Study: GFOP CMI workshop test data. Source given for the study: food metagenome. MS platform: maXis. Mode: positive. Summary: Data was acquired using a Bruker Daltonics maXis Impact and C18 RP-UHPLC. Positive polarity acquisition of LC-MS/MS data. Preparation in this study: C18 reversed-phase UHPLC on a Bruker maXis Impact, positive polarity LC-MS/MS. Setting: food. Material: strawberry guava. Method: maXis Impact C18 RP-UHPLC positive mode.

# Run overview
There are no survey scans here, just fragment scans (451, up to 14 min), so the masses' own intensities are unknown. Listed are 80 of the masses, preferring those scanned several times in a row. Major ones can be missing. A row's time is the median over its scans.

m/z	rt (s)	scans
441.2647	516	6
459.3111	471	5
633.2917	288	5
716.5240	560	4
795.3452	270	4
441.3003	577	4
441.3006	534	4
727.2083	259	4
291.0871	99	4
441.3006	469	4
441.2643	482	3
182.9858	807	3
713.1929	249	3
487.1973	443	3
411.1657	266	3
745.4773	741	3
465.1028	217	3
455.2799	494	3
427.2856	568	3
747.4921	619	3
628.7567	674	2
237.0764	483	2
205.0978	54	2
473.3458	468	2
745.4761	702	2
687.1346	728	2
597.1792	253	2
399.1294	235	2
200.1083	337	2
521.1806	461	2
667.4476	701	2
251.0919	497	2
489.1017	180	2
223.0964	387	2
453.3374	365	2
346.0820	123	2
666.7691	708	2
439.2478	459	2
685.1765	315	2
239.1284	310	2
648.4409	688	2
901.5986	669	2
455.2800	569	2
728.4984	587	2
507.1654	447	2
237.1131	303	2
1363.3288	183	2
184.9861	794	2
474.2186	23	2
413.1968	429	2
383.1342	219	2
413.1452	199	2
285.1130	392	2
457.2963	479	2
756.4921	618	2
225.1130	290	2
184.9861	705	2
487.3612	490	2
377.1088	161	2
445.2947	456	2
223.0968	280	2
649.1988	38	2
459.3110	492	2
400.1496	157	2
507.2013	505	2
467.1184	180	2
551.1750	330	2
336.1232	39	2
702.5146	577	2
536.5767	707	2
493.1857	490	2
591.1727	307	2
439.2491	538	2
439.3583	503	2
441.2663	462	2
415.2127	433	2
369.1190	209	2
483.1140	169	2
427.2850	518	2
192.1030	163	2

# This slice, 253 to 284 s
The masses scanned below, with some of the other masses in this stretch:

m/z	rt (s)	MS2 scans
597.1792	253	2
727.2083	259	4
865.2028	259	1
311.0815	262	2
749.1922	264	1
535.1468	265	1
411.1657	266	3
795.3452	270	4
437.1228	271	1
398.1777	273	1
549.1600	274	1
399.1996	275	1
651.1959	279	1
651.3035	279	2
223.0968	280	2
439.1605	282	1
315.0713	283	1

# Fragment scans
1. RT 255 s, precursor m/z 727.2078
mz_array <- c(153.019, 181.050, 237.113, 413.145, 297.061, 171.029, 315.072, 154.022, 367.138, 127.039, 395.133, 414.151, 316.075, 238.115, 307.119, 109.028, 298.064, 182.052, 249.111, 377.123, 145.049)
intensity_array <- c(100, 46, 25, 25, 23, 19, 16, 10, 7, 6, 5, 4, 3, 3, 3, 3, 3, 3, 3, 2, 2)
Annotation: Ion formula probably C32H39O19+. Confidence 0.57.
Peak assignments:
  127.039 C6H7O3+
  153.019 C7H5O4+
  171.029 C7H7O5+
  181.050 C9H9O4+
  237.113 C13H17O4+
  297.061 C13H13O8+
  315.072 C13H15O9+
  395.133 C19H23O9+
  413.145 C19H25O10+

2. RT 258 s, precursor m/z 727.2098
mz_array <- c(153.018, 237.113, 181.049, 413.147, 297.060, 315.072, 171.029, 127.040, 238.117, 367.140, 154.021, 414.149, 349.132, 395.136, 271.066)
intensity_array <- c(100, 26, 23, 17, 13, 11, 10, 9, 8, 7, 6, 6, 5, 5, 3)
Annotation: Ion formula probably C32H39O19+. Confidence 0.57.
Peak assignments:
  127.040 C6H7O3+
  153.018 C7H5O4+
  171.029 C7H7O5+
  181.049 C9H9O4+
  237.113 C13H17O4+
  297.060 C13H13O8+
  315.072 C13H15O9+
  367.140 C18H23O8+
  413.147 C19H25O10+

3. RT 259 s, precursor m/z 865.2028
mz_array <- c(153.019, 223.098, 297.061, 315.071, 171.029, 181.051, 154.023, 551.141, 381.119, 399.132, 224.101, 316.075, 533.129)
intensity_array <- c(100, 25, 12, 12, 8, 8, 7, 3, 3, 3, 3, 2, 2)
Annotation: Composition C38H41O23+; not identified further. Confidence 0.92.
Peak assignments:
  153.019 C7H5O4+
  171.029 C7H7O5+
  181.051 C9H9O4+
  297.061 C13H13O8+
  315.071 C13H15O9+

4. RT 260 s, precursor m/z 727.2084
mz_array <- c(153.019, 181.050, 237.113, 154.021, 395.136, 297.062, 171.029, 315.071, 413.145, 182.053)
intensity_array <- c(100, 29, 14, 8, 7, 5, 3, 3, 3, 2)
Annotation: Ion formula probably C32H39O19+. Confidence 0.57.
Peak assignments:
  153.019 C7H5O4+
  181.050 C9H9O4+
  237.113 C13H17O4+
  297.062 C13H13O8+
  395.136 C19H23O9+

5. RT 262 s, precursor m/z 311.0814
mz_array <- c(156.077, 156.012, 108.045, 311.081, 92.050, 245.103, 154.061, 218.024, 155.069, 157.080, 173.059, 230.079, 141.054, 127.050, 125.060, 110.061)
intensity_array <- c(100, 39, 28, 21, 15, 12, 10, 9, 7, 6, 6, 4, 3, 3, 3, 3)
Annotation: Likely Sulfadimethoxine, COc1cc(NS(=O)(=O)c2ccc(N)cc2)nc(OC)n1 (C12H14N4O4S, [M+H]+). Confidence 0.79. Likely class: Benzene and substituted derivatives.
Peak assignments:
  92.050 C6H6N+
  108.045 C6H6NO+
  154.061 C6H8N3O2+
  156.012 C6H6NO2S+
  156.077 C6H10N3O2+
  218.024 C6H8N3O4S+ (loss of C6H7N)
  245.103 C12H13N4O2+ (loss of H2O2S)
  311.081 C12H15N4O4S+ precursor
Candidates for C12H14N4O4S [M+H]+, with the chance of each:
  Sulfadimethoxine, COc1cc(NS(=O)(=O)c2ccc(N)cc2)nc(OC)n1 0.79
  sulphamoprine, COc1cc(OC)nc(NS(=O)(=O)c2ccc(N)cc2)n1 0.09
  Sulfadoxine, COc1ncnc(NS(=O)(=O)c2ccc(N)cc2)c1OC 0.05
  not listed 0.07

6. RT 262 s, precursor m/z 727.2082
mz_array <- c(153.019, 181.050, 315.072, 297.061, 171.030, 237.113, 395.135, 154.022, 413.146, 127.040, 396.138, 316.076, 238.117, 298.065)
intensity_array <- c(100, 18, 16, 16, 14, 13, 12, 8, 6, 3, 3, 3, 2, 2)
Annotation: Ion formula probably C32H39O19+. Confidence 0.57.
Peak assignments:
  153.019 C7H5O4+
  171.030 C7H7O5+
  181.050 C9H9O4+
  237.113 C13H17O4+
  297.061 C13H13O8+
  315.072 C13H15O9+
  395.135 C19H23O9+
  413.146 C19H25O10+

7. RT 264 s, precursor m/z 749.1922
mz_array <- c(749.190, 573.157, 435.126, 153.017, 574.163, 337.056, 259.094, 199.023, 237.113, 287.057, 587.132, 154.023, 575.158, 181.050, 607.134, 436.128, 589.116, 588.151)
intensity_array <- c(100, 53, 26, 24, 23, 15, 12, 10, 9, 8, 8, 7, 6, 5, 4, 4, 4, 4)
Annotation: Ion formula probably C32H38NaO19+. Confidence 0.73.
Peak assignments:
  153.017 C5H6NaO4+
  181.050 C9H9O4+
  199.023 C8H7O6+
  237.113 C13H17O4+
  259.094 C13H16NaO4+
  337.056 C15H13O9+
  435.126 C19H24NaO10+
  573.157 C26H30NaO13+
  589.116 C25H26NaO15+
  749.190 C32H38NaO19+ precursor

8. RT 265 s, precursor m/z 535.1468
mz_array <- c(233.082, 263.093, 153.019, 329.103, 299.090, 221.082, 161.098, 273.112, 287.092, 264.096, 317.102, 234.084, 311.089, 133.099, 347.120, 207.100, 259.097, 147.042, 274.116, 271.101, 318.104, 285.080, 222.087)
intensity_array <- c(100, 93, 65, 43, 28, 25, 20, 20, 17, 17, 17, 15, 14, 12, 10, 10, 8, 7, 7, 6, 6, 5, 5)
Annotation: [M+H]+ of C25H26O13; a weak lead is CC(C)c1cc(=O)c2c(O)cc(O)c(C3OC(CO)C(O)C(O)C3OC(=O)c3cc(O)c(O)c(O)c3)c2o1 or something close to it. Confidence 0.51.
Peak assignments:
  153.019 C7H5O4+
  221.082 C12H13O4+
  233.082 C13H13O4+
  259.097 C15H15O4+
  263.093 C14H15O5+
  273.112 C16H17O4+
  287.092 C16H15O5+
  317.102 C17H17O6+
  329.103 C18H17O6+
Candidates for C25H26O13 [M+H]+, with the chance of each:
  CC(C)c1cc(=O)c2c(O)cc(O)c(C3OC(CO)C(O)C(O)C3OC(=O)c3cc(O)c(O)c(O)c3)c2o1 0.18
  CC(C)c1cc(=O)c2c(O)c(C3OC(CO)C(O)C(O)C3OC(=O)c3cc(O)c(O)c(O)c3)c(O)cc2o1 0.04
  not listed 0.78

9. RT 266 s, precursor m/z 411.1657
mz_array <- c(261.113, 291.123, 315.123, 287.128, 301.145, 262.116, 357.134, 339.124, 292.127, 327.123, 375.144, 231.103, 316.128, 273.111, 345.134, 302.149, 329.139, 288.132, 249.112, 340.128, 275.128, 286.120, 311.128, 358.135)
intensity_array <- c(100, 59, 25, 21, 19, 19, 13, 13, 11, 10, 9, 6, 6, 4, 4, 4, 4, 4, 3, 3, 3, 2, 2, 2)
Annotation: Likely formula C20H26O9 ([M+H]+, ion C20H27O9+). Confidence 1.00.
Peak assignments:
  231.103 C14H15O3+
  261.113 C15H17O4+
  287.128 C17H19O4+
  291.123 C16H19O5+
  301.145 C18H21O4+
  315.123 C18H19O5+
  327.123 C19H19O5+
  329.139 C19H21O5+
  339.124 C20H19O5+
  345.134 C19H21O6+
  357.134 C20H21O6+ (loss of 3 H2O)
  375.144 C20H23O7+ (loss of 2 H2O)
Candidates for C20H26O9 [M+H]+, with the chance of each:
  CCC(C)c1cc(=O)c2c(O)c(C3OC(CO)C(O)C(O)C3O)c(OC)cc2o1 (in silico) 0.12
  COc1cc2oc(CC(C)O)cc(=O)c2c(C)c1C1OC(CO)C(O)C(O)C1O 0.03
  not listed 0.85

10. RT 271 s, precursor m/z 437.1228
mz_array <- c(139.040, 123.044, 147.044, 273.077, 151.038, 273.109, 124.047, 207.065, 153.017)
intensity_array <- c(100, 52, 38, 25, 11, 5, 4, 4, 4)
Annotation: Likely formula C24H20O8 ([M+H]+, ion C24H21O8+). Confidence 0.99.
Peak assignments:
  123.044 C7H7O2+
  139.040 C7H7O3+
  147.044 C9H7O2+
  273.077 C15H13O5+
Candidates for C24H20O8 [M+H]+, with the chance of each:
  O=C(C=Cc1ccc(O)cc1)OC1Cc2c(O)cc(O)cc2OC1c1ccc(O)c(O)c1 (in silico) 0.20
  not listed 0.80

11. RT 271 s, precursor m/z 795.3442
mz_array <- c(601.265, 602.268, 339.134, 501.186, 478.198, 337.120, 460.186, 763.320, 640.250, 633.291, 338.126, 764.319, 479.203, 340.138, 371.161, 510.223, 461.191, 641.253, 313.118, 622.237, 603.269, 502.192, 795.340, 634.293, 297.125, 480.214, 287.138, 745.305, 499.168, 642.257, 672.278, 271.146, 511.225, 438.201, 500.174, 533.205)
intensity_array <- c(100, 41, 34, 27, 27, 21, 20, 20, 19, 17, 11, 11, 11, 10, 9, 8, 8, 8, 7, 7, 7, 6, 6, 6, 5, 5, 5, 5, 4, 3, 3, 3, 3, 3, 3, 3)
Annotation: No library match. No confident formula. Neutral losses: CH4O to 763.320, C6H10O5 to 633.291.

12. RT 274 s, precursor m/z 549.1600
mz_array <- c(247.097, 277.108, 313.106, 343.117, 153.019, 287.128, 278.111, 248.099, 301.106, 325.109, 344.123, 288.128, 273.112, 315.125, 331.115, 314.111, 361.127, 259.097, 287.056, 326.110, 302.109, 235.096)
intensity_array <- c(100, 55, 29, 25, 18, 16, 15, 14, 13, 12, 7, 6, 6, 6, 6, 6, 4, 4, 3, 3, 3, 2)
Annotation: [M+H]+ of C26H28O13; a weak lead is CC(C)Cc1cc(=O)c2c(O)c(C3OC(CO)C(O)C(O)C3OC(=O)c3cc(O)c(O)c(O)c3)c(O)cc2o1 or something close to it. Confidence 0.52. Likely class: Organooxygen compounds.
Peak assignments:
  153.019 C7H5O4+
  247.097 C14H15O4+
  273.112 C16H17O4+
  277.108 C15H17O5+
  287.128 C17H19O4+
  325.109 C19H17O5+

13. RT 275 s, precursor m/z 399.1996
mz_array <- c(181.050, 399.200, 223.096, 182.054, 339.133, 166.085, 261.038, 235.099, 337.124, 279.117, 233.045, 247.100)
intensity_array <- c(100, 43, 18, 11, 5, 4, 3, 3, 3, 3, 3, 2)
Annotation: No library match. No confident formula.

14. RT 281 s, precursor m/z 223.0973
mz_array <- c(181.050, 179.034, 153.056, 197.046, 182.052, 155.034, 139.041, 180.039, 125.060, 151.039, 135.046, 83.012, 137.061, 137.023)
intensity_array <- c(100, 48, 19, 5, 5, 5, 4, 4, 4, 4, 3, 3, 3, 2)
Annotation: Likely formula C12H14O4 ([M+H]+, ion C12H15O4+). Confidence 0.98.
Peak assignments:
  153.056 C8H9O3+ (loss of C4H6O)
  155.034 C7H7O4+ (loss of C5H8)
  179.034 C9H7O4+ (loss of C3H8)
  181.050 C9H9O4+ (loss of C3H6)

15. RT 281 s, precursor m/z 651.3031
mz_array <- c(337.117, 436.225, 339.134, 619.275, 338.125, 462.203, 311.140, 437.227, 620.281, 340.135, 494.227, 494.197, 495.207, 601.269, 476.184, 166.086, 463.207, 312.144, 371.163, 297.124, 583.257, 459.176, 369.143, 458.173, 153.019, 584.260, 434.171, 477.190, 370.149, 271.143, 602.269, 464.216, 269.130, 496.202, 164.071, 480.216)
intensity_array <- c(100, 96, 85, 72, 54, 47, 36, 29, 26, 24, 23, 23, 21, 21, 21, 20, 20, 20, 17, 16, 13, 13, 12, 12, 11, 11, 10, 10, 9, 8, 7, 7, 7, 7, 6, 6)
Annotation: Ion formula probably C34H43N4O9+. This ion alone may not settle the call. Confidence 0.80.
Peak assignments:
  153.019 C7H5O4+
  164.071 C9H10NO2+
  166.086 C9H12NO2+
  269.130 C16H17N2O2+
  297.124 C17H17N2O3+
  311.140 C18H19N2O3+
  337.117 C16H19NO7+•
  338.125 C16H20NO7+
  339.134 C19H19N2O4+
  369.143 C17H23NO8+•
  371.163 C23H21N3O2+•
  434.171 C24H24N3O5+
  436.225 C25H30N3O4+
  458.173 C26H24N3O5+
  459.176 C23H27N2O8+
  462.203 C26H28N3O5+
  494.197 C31H28NO5+
  494.227 C24H34N2O9+•
  495.207 C31H29NO5+•
  583.257 C33H35N4O6+
  584.260 C30H38N3O9+ (loss of C4H5N)
  601.269 C33H37N4O7+
  619.275 C33H39N4O8+ (loss of CH4O)

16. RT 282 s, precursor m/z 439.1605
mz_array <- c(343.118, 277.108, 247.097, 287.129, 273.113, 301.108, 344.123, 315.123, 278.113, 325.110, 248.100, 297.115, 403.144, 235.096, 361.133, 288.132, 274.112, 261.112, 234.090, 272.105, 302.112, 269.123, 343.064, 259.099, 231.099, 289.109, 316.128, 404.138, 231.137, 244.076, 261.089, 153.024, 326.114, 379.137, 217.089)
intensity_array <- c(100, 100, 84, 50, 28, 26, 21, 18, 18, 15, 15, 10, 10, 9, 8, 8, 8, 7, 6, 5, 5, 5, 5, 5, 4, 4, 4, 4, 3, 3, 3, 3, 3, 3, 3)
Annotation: Likely formula C21H26O10 ([M+H]+, ion C21H27O10+). Confidence 0.95.
Peak assignments:
  247.097 C14H15O4+
  261.112 C15H17O4+
  269.123 C10H21O8+
  273.113 C16H17O4+
  277.108 C15H17O5+
  287.129 C17H19O4+
  301.108 C17H17O5+
  315.123 C18H19O5+
  343.118 C19H19O6+

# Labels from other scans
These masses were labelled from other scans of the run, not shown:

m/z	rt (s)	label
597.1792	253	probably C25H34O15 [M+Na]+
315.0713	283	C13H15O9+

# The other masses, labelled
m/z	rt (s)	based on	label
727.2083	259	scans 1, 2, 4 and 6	tentatively C32H39O19+
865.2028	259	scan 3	C38H41O23+
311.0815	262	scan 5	likely Sulfadimethoxine, C12H14N4O4S [M+H]+, often an added standard
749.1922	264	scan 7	tentatively C32H38NaO19+
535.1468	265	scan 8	tentatively CC(C)c1cc(=O)c2c(O)cc(O)c(C3OC(CO)C(O)C(O)C3OC(=O)c3cc(O)c(O)c(O)c3)c2o1 or an isomer, C25H26O13 [M+H]+
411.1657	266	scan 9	probably C20H26O9 [M+H]+
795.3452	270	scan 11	unknown
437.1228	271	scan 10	probably C24H20O8 [M+H]+
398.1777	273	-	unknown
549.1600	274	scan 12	tentatively CC(C)Cc1cc(=O)c2c(O)c(C3OC(CO)C(O)C(O)C3OC(=O)c3cc(O)c(O)c(O)c3)c(O)cc2o1 or an isomer, C26H28O13 [M+H]+
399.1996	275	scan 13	unknown
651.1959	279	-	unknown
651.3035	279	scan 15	tentatively C34H43N4O9+
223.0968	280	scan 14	probably C12H14O4 [M+H]+
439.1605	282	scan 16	probably C21H26O10 [M+H]+